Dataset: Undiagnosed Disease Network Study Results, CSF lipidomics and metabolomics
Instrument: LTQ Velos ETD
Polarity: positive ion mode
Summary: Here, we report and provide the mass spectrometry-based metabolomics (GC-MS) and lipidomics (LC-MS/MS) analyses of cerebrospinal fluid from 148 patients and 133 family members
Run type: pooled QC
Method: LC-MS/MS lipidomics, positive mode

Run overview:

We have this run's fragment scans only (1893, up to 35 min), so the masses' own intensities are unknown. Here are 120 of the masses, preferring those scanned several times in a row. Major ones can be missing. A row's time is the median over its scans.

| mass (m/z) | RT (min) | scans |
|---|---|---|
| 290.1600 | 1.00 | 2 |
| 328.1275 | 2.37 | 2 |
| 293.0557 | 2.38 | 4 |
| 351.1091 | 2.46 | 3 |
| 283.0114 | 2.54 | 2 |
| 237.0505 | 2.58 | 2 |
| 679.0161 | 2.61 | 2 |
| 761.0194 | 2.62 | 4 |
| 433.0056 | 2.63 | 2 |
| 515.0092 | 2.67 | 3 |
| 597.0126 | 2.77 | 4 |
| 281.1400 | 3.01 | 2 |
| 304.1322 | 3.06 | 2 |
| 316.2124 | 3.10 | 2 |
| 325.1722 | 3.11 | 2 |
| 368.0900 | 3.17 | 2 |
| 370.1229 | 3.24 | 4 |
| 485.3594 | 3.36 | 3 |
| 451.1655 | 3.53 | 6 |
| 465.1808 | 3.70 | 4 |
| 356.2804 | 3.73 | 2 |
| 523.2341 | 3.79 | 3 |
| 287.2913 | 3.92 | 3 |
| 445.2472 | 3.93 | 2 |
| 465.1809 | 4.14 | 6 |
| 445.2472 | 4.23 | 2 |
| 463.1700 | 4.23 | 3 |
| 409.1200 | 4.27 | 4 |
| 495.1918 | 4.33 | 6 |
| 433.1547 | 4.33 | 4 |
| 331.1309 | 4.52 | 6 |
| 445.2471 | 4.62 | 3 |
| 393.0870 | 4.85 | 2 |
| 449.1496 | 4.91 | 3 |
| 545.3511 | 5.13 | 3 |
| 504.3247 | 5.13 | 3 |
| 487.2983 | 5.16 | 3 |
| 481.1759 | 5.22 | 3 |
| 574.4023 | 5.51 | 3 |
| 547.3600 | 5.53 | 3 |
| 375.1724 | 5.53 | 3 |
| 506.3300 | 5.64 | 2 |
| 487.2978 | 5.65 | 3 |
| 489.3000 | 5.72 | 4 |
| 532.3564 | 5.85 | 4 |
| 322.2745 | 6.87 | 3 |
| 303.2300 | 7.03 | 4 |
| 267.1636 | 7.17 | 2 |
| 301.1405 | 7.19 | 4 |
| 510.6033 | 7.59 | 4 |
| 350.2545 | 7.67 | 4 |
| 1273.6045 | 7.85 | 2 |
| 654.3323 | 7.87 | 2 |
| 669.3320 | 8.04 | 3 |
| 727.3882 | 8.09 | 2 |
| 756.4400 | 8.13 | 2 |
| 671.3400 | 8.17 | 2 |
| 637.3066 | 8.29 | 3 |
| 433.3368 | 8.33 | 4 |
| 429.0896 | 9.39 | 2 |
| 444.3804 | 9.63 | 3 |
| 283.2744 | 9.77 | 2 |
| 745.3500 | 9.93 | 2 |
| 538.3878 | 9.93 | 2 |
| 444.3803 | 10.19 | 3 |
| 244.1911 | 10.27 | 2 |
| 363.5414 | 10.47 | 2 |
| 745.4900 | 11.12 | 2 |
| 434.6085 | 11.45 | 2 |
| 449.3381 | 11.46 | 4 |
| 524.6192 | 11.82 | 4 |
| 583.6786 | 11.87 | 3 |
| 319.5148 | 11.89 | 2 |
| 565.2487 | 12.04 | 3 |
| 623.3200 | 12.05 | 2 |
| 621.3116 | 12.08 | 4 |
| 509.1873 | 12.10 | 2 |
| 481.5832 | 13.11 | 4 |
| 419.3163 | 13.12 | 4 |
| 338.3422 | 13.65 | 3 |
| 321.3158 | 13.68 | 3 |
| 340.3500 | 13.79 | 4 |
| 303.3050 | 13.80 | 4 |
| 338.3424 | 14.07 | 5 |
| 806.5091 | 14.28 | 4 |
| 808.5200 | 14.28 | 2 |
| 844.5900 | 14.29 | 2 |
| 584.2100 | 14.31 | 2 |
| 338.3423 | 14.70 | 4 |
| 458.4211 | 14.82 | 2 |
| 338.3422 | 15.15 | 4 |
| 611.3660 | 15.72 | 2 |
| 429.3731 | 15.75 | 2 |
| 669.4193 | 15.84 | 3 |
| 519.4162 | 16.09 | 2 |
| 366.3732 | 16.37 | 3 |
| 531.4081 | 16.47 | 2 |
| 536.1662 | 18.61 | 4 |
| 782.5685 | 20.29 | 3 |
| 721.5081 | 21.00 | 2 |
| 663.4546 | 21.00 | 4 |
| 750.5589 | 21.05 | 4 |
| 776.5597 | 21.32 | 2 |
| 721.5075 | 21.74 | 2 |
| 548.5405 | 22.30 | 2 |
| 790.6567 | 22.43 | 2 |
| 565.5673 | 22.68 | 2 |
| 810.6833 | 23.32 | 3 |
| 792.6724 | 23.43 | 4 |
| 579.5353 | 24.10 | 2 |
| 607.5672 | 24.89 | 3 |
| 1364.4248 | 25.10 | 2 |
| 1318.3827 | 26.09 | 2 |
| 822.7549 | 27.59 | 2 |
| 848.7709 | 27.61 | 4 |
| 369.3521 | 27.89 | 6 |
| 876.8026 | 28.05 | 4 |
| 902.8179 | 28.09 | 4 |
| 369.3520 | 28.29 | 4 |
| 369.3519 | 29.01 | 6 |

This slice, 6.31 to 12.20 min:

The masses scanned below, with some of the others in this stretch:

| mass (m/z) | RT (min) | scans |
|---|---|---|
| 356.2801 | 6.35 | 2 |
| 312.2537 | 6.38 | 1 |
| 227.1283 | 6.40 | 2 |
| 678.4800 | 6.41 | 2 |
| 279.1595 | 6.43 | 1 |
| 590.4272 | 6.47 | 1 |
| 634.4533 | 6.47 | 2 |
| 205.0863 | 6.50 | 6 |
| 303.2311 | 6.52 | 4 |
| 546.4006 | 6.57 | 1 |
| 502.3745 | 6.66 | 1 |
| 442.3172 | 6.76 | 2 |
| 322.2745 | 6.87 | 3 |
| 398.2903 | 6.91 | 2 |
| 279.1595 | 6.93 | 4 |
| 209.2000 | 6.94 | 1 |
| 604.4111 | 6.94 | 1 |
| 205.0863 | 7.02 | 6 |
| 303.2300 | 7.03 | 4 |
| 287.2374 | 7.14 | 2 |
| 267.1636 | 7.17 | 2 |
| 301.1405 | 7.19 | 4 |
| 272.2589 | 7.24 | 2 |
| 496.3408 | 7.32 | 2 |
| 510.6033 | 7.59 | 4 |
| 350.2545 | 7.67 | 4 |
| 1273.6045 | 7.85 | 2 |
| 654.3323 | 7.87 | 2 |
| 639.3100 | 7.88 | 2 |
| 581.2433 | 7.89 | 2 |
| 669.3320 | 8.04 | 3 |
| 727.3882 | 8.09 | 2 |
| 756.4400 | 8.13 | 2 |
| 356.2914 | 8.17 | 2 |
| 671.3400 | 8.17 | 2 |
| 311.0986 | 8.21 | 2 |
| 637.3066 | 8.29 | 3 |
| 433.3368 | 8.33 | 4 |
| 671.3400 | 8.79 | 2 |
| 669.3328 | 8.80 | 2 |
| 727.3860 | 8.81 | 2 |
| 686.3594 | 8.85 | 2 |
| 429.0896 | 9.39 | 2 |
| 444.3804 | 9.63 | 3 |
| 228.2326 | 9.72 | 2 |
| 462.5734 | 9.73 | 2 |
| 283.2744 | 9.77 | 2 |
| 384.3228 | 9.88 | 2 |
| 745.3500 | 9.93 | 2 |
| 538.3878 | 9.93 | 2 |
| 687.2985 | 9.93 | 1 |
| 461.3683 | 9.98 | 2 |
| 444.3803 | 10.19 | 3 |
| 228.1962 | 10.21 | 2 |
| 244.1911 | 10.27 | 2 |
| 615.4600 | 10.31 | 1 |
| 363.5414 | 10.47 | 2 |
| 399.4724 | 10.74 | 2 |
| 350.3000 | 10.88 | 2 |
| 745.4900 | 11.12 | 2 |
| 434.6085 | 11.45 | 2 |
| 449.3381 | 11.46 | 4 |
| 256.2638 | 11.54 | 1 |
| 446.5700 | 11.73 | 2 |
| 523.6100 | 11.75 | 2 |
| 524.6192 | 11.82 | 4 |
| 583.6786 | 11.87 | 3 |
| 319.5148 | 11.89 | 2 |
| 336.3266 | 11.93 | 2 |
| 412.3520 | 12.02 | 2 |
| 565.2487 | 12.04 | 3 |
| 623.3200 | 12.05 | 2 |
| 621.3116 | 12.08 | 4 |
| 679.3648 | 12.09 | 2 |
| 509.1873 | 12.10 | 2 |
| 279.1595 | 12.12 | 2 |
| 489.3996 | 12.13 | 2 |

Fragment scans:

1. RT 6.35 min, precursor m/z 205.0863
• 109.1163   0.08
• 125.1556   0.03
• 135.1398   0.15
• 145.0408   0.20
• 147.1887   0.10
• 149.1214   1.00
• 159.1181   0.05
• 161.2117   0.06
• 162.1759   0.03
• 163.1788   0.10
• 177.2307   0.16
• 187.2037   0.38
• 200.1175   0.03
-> Ion formula C12H13O3+; adduct and structure open. This scan alone may not settle the call. Some main peaks are unassigned, so the spectrum may be mixed.

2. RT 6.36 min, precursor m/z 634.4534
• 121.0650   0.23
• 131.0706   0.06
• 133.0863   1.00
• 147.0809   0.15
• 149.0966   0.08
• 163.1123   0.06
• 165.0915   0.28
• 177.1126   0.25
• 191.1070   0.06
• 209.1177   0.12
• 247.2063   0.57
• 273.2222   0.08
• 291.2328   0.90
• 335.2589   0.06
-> Tentatively Nonoxynol-9, CCCCCCCCCc1ccc(OCCOCCOCCOCCOCCOCCOCCOCCOCCO)cc1 (C33H60O10, [M+NH4]+). (p = 0.52). Likely class: Phenol ethers.
Possible structures for C33H60O10 [M+NH4]+ (probability): Nonoxynol-9, CCCCCCCCCc1ccc(OCCOCCOCCOCCOCCOCCOCCOCCOCCO)cc1 (52%); CCC(C)CCC(CC)c1ccc(OCCOCCOCCOCCOCCOCCOCCOCCOCCO)cc1 (7%); CCC(C)CC(C)(CC)c1ccc(OCCOCCOCCOCCOCCOCCOCCOCCOCCO)cc1 (6%); CCCCCCC(C)(C)c1ccc(OCCOCCOCCOCCOCCOCCOCCOCCOCCO)cc1 (5%); none of these (30%)

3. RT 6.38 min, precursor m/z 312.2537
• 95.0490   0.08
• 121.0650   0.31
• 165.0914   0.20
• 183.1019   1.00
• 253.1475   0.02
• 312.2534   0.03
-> Assigned product ions: 183.1019 C10H15O3+, 121.0650 C8H9O+. Tentatively NP-40, CC(C)(C)CC(C)(C)c1ccc(OCCOCCO)cc1 (C18H30O3, [M+NH4]+). (p = 0.55).
Possible structures for C18H30O3 [M+NH4]+ (probability): NP-40, CC(C)(C)CC(C)(C)c1ccc(OCCOCCO)cc1 (55%); none of these (45%)

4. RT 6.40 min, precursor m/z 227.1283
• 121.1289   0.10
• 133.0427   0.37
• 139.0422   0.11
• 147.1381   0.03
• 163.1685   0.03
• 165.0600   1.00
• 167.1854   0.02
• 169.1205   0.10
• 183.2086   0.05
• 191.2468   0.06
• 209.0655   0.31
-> Ion formula C12H19O4+; adduct and structure open. This scan alone may not settle the call. Some main peaks are unassigned, so the spectrum may be mixed.

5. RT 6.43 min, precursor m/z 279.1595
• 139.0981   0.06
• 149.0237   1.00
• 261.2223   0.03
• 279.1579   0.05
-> Tentatively Dibutyl phthalate, CCCCOC(=O)c1ccccc1C(=O)OCCCC or a related isomer (C16H22O4, [M+H]+). (p = 0.51) Likely class: Benzene and substituted derivatives.

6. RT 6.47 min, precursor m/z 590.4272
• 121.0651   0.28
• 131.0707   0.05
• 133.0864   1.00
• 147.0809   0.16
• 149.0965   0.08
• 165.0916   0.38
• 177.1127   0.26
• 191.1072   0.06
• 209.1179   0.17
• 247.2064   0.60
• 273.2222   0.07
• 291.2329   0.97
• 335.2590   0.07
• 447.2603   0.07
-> Fragment formulas: 291.2329 C19H31O2+, 247.2064 C17H27O+, 209.1179 C12H17O3+, 165.0916 C10H13O2+, 147.0809 C10H11O+, 121.0651 C8H9O+. Tentatively CCCCCCCCCc1ccc(OCCOCCOCCOCCOCCOCCOCCOCCO)cc1 or a related isomer (C31H56O9, [M+NH4]+). (p = 0.52).
Possible structures for C31H56O9 [M+NH4]+ (probability): CCCCCCCCCc1ccc(OCCOCCOCCOCCOCCOCCOCCOCCO)cc1 (32%); CCCCCCC(C)(C)c1ccc(OCCOCCOCCOCCOCCOCCOCCOCCO)cc1 (6%); CCC(C)CCC(CC)c1ccc(OCCOCCOCCOCCOCCOCCOCCOCCO)cc1 (4%); CCCCC(CCCC)c1ccc(OCCOCCOCCOCCOCCOCCOCCOCCO)cc1 (4%); CCCCCC(C)(CC)c1ccc(OCCOCCOCCOCCOCCOCCOCCOCCO)cc1 (3%); none of these (51%)

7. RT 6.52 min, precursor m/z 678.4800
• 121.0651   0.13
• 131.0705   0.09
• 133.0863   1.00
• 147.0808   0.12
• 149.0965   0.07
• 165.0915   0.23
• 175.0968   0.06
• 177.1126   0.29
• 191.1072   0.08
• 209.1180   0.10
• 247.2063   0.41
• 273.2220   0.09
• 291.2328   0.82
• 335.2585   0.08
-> Peaks explained: 291.2328 C19H31O2+, 133.0863 C6H13O3+. Tentatively CCCCCCCCCc1ccc(OCCOCCOCCOCCOCCOCCOCCOCCOCCOCCO)cc1 or a related isomer (C35H64O11, [M+NH4]+). (p = 0.53). Likely class: Phenol ethers.
Possible structures for C35H64O11 [M+NH4]+ (probability): CCCCCCCCCc1ccc(OCCOCCOCCOCCOCCOCCOCCOCCOCCOCCO)cc1 (34%); CC(C)CC(C)CC(C)c1ccc(OCCOCCOCCOCCOCCOCCOCCOCCOCCOCCO)cc1 (6%); CCC(C)CCC(CC)c1ccc(OCCOCCOCCOCCOCCOCCOCCOCCOCCOCCO)cc1 (6%); CCCCCCC(C)(C)c1ccc(OCCOCCOCCOCCOCCOCCOCCOCCOCCOCCO)cc1 (4%); CC(C)CCCCCCc1ccc(OCCOCCOCCOCCOCCOCCOCCOCCOCCOCCO)cc1 (3%); none of these (47%)

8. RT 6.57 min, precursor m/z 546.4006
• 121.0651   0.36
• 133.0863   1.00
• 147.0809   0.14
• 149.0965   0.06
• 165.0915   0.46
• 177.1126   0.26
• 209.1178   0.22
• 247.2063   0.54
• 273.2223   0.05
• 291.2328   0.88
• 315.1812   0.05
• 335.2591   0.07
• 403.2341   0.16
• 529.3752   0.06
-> Assigned product ions: 291.2328 C19H31O2+, 247.2063 C17H27O+, 165.0915 C10H13O2+. Tentatively CCCCCCCCCc1ccc(OCCOCCOCCOCCOCCOCCOCCO)cc1 or a related isomer (C29H52O8, [M+NH4]+). (p = 0.51).
Possible structures for C29H52O8 [M+NH4]+ (probability): CCCCCCCCCc1ccc(OCCOCCOCCOCCOCCOCCOCCO)cc1 (21%); CCCCCCC(C)(C)c1ccc(OCCOCCOCCOCCOCCOCCOCCO)cc1 (17%); none of these (62%)

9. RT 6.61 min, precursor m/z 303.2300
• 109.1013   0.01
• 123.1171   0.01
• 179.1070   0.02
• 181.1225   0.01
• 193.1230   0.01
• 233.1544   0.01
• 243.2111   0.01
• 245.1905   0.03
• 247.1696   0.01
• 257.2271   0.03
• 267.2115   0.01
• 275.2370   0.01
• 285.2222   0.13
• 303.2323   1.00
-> Fragments: 285.2222 C20H29O+, 245.1905 C17H25O+. Ion formula probably C20H31O2+. (p = 0.80)

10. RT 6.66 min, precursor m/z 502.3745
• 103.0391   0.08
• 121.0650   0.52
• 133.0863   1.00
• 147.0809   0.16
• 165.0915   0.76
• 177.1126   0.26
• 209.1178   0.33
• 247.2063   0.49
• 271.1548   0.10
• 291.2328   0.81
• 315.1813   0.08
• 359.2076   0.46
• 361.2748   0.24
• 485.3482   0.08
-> Peaks explained: 359.2076 C18H31O7+, 247.2063 C17H27O+, 209.1178 C12H17O3+, 165.0915 C10H13O2+, 147.0809 C10H11O+, 121.0650 C8H9O+. Tentatively CCCCCCCCCc1ccc(OCCOCCOCCOCCOCCOCCO)cc1 or a related isomer (C27H48O7, [M+NH4]+). (p = 0.51). Likely class: Benzene and substituted derivatives.
Possible structures for C27H48O7 [M+NH4]+ (probability): CCCCCCCCCc1ccc(OCCOCCOCCOCCOCCOCCO)cc1 (37%); CCCCCCC(C)(C)c1ccc(OCCOCCOCCOCCOCCOCCO)cc1 (29%); CCC(C)CCC(CC)c1ccc(OCCOCCOCCOCCOCCOCCO)cc1 (4%); none of these (30%)

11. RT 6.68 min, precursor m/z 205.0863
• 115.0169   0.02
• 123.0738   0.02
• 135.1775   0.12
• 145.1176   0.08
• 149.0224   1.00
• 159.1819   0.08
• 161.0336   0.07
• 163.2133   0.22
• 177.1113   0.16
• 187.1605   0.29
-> Ion formula probably C12H13O3+.

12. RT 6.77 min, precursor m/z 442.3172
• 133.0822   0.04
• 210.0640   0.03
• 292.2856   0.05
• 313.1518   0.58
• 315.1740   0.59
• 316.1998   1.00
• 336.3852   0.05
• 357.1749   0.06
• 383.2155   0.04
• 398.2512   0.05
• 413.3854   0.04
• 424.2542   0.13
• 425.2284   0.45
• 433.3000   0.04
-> Ion formula C24H44NO6+; adduct and structure open. This scan alone may not settle the call. Some main peaks are unassigned, so the spectrum may be mixed.

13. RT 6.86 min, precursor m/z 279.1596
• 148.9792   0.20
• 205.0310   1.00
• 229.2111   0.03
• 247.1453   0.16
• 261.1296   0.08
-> Ion formula C16H23O4+; adduct and structure open. This scan alone may not settle the call. Some main peaks are unassigned, so the spectrum may be mixed.

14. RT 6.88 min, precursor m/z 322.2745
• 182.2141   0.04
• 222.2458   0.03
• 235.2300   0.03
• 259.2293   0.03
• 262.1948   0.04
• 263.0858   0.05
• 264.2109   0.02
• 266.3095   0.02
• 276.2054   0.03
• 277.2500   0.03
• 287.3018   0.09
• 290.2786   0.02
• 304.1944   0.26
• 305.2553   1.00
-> Ion formula probably C20H36NO2+. Some main peaks are unassigned, so the spectrum may be mixed.

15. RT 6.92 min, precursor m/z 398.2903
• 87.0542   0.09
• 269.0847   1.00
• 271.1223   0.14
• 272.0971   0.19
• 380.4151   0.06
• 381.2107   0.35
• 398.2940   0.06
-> Ion formula C22H40NO5+; adduct and structure open. This scan alone may not settle the call. Some main peaks are unassigned, so the spectrum may be mixed.

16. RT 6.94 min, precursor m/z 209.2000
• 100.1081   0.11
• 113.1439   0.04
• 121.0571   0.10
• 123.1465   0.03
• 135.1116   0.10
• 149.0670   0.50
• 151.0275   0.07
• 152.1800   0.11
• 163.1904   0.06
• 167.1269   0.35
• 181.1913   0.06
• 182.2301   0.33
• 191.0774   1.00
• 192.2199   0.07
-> Likely siloxane background ion. This scan alone may not settle the call. (p = 0.92)

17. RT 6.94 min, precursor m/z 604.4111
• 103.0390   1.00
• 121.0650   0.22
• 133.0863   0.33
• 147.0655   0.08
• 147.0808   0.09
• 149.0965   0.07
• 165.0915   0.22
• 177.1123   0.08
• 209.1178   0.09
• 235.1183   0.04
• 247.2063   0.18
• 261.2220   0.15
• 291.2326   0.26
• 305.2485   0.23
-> Small ions: 149.0965 C10H13O+, 147.0655 C6H11O4+, 133.0863 C6H13O3+, 121.0650 C8H9O+, 103.0390 C4H7O3+. Possible markers: 133.0863 (polyethylene glycol unit). Tentative formulas, best first: C37H54N3O4+ 0.13. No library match.

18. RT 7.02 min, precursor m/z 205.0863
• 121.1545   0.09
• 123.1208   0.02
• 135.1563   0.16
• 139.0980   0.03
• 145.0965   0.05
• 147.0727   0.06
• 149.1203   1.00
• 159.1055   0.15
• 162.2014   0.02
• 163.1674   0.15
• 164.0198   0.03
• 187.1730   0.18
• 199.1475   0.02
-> Ion formula probably C12H13O3+. This scan alone may not settle the call. Some main peaks are unassigned, so the spectrum may be mixed.

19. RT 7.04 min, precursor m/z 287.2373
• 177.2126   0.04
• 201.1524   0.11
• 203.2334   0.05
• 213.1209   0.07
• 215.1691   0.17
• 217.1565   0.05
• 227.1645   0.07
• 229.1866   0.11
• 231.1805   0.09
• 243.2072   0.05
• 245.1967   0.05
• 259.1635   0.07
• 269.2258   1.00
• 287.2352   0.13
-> Losses from the precursor: H2O to 269.2258. Ion C20H31O+, likely [M+H]+ of C20H30O; structure open.

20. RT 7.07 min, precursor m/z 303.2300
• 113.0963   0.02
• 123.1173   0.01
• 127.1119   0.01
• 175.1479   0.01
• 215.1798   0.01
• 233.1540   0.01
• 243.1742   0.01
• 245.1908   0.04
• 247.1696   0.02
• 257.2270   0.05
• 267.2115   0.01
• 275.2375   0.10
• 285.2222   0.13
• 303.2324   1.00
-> Ion formula probably C20H31O2+. (p = 0.80)

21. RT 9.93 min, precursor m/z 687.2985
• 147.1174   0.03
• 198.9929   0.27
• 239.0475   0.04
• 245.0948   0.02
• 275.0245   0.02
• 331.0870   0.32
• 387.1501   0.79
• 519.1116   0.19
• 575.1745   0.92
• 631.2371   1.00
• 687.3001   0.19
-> Losses from the precursor: C4H8 to 631.2371. Tentative formulas, best first: C27H53NaO16P+ 0.10. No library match.

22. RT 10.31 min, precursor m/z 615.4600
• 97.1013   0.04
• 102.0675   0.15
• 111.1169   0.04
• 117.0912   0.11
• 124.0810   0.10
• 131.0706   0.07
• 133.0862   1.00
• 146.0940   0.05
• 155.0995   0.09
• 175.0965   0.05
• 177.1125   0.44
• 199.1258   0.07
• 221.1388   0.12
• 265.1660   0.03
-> Small ions: 133.0862 C6H13O3+, 131.0706 C6H11O3+, 117.0912 C6H13O2+. Possible markers: 133.0862 (polyethylene glycol unit). Formula: undetermined. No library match.

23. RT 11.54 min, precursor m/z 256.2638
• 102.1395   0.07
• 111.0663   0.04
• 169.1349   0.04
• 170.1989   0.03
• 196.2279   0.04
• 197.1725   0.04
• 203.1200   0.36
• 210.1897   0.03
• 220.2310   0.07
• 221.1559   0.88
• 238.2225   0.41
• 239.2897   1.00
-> Ion formula probably C16H34NO+. This scan alone may not settle the call.

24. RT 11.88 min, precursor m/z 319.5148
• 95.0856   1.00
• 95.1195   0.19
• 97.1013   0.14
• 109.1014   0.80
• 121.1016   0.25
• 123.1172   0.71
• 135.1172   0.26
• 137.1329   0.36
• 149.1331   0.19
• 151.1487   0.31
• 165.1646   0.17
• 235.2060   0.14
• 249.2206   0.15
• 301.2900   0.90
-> Small ions: 109.1014 C8H13+, 97.1013 C7H13+, 95.0856 C7H11+. Formula: undetermined. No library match.

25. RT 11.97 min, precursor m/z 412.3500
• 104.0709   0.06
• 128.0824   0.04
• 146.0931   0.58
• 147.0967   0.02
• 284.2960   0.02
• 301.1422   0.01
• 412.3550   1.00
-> Small ions: 128.0824 C5H10N3O+, 104.0709 C4H10NO2+. Formula: undetermined. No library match.

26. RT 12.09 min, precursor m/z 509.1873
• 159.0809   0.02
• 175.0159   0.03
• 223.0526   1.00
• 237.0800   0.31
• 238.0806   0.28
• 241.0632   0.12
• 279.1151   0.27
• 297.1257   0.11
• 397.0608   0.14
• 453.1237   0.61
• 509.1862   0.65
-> Likely metal adduct ion. (p = 0.66)

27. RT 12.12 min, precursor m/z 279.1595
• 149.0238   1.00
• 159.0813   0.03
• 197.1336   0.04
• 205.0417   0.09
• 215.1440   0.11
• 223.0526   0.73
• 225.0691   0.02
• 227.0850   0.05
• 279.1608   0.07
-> Losses from the precursor: CH2O2 + H2O to 215.1440. Assigned product ions: 215.1440 C15H19O+, 197.1336 C15H17+, 149.0238 C8H5O3+. Tentatively Dibutyl phthalate, CCCCOC(=O)c1ccccc1C(=O)OCCCC or a related isomer (C16H22O4, [M+H]+). (p = 0.52) Likely class: Benzene and substituted derivatives.

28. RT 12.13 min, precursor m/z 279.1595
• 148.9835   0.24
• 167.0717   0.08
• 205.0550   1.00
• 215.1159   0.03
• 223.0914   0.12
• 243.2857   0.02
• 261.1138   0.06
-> Ion formula C16H23O4+; adduct and structure open. This scan alone may not settle the call. Some main peaks are unassigned, so the spectrum may be mixed.

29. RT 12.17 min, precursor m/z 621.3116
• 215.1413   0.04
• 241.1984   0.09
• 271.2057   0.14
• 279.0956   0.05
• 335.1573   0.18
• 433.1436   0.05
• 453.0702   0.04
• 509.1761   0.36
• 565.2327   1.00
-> Ion formula C33H51O7P2+; adduct and structure open. This scan alone may not settle the call. Some main peaks are unassigned, so the spectrum may be mixed.

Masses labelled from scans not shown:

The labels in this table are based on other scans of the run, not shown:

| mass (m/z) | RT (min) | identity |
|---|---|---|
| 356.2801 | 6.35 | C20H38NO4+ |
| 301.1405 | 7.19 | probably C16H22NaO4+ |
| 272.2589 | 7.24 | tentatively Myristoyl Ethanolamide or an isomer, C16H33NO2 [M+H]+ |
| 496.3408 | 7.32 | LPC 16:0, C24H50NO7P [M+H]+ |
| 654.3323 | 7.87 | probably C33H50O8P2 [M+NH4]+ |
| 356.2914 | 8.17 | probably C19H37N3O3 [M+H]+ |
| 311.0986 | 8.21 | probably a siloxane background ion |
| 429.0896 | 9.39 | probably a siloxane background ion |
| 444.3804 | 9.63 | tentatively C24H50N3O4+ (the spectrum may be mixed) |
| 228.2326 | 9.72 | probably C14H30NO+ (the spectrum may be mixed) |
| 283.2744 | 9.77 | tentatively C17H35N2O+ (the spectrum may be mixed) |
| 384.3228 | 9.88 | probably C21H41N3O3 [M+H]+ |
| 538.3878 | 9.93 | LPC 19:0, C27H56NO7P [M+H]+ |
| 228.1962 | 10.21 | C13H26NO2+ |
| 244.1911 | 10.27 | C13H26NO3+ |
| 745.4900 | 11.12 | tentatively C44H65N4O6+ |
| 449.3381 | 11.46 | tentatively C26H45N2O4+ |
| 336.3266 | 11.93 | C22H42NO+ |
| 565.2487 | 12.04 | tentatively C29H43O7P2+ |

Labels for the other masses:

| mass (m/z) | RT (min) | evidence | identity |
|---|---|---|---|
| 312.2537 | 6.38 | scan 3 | tentatively NP-40, C18H30O3 [M+NH4]+, usually a lab contaminant |
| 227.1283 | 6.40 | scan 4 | probably C12H19O4+ (the spectrum may be mixed) |
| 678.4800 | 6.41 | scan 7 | tentatively CCCCCCCCCc1ccc(OCCOCCOCCOCCOCCOCCOCCOCCOCCOCCO)cc1 or an isomer, C35H64O11 [M+NH4]+, usually a lab contaminant |
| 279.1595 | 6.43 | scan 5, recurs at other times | tentatively Dibutyl phthalate or an isomer, C16H22O4 [M+H]+, usually a lab contaminant (perhaps background, or a peak's tail) |
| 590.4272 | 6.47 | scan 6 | tentatively CCCCCCCCCc1ccc(OCCOCCOCCOCCOCCOCCOCCOCCO)cc1 or an isomer, C31H56O9 [M+NH4]+, usually a lab contaminant |
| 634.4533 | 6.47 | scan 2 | tentatively Nonoxynol-9, C33H60O10 [M+NH4]+, usually a lab contaminant |
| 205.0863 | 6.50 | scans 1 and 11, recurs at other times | probably C12H13O3+ (the spectrum may be mixed) (perhaps background, or a peak's tail) |
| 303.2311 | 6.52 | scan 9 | tentatively C20H31O2+ |
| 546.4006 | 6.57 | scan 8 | tentatively CCCCCCCCCc1ccc(OCCOCCOCCOCCOCCOCCOCCO)cc1 or an isomer, C29H52O8 [M+NH4]+, usually a lab contaminant |
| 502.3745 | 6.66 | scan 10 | tentatively CCCCCCCCCc1ccc(OCCOCCOCCOCCOCCOCCO)cc1 or an isomer, C27H48O7 [M+NH4]+, usually a lab contaminant |
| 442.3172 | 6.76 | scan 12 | probably C24H44NO6+ (the spectrum may be mixed) |
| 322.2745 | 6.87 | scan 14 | tentatively C20H36NO2+ (the spectrum may be mixed) |
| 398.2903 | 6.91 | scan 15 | probably C22H40NO5+ (the spectrum may be mixed) |
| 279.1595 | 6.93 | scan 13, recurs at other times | probably C16H23O4+ (the spectrum may be mixed) (perhaps background, or a peak's tail) |
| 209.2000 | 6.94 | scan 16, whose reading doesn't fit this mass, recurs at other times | no label (perhaps background, or a peak's tail) |
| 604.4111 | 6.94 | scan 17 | no label |
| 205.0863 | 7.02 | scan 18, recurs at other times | tentatively C12H13O3+ (the spectrum may be mixed) (perhaps background, or a peak's tail) |
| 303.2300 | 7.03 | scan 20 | tentatively C20H31O2+ |
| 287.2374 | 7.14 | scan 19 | probably C20H30O [M+H]+ |
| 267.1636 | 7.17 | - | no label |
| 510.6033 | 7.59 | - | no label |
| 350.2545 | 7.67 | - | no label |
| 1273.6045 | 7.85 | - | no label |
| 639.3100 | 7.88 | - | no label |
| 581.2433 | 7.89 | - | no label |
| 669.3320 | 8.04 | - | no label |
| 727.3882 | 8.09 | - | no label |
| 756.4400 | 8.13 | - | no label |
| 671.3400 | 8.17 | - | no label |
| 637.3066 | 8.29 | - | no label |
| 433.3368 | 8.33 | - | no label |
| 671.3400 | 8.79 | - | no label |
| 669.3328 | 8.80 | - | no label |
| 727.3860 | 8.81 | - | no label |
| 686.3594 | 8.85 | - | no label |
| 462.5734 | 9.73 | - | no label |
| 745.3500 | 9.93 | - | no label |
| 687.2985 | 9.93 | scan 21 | no label |
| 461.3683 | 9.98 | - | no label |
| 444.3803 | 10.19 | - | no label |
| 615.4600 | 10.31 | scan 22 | no label |
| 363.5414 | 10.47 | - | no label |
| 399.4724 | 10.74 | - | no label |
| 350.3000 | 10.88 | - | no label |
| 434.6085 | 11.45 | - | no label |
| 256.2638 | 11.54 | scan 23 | tentatively C16H34NO+ |
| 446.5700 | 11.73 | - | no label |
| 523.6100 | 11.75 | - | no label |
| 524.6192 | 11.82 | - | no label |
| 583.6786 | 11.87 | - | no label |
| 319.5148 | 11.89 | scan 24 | no label |
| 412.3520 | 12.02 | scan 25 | no label |
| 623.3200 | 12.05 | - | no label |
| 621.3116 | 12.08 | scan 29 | probably C33H51O7P2+ (the spectrum may be mixed) |
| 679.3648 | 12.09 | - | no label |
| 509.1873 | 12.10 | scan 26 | probably a metal adduct ion |
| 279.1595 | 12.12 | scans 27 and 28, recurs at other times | tentatively Dibutyl phthalate or an isomer, C16H22O4 [M+H]+, usually a lab contaminant (perhaps background, or a peak's tail) |
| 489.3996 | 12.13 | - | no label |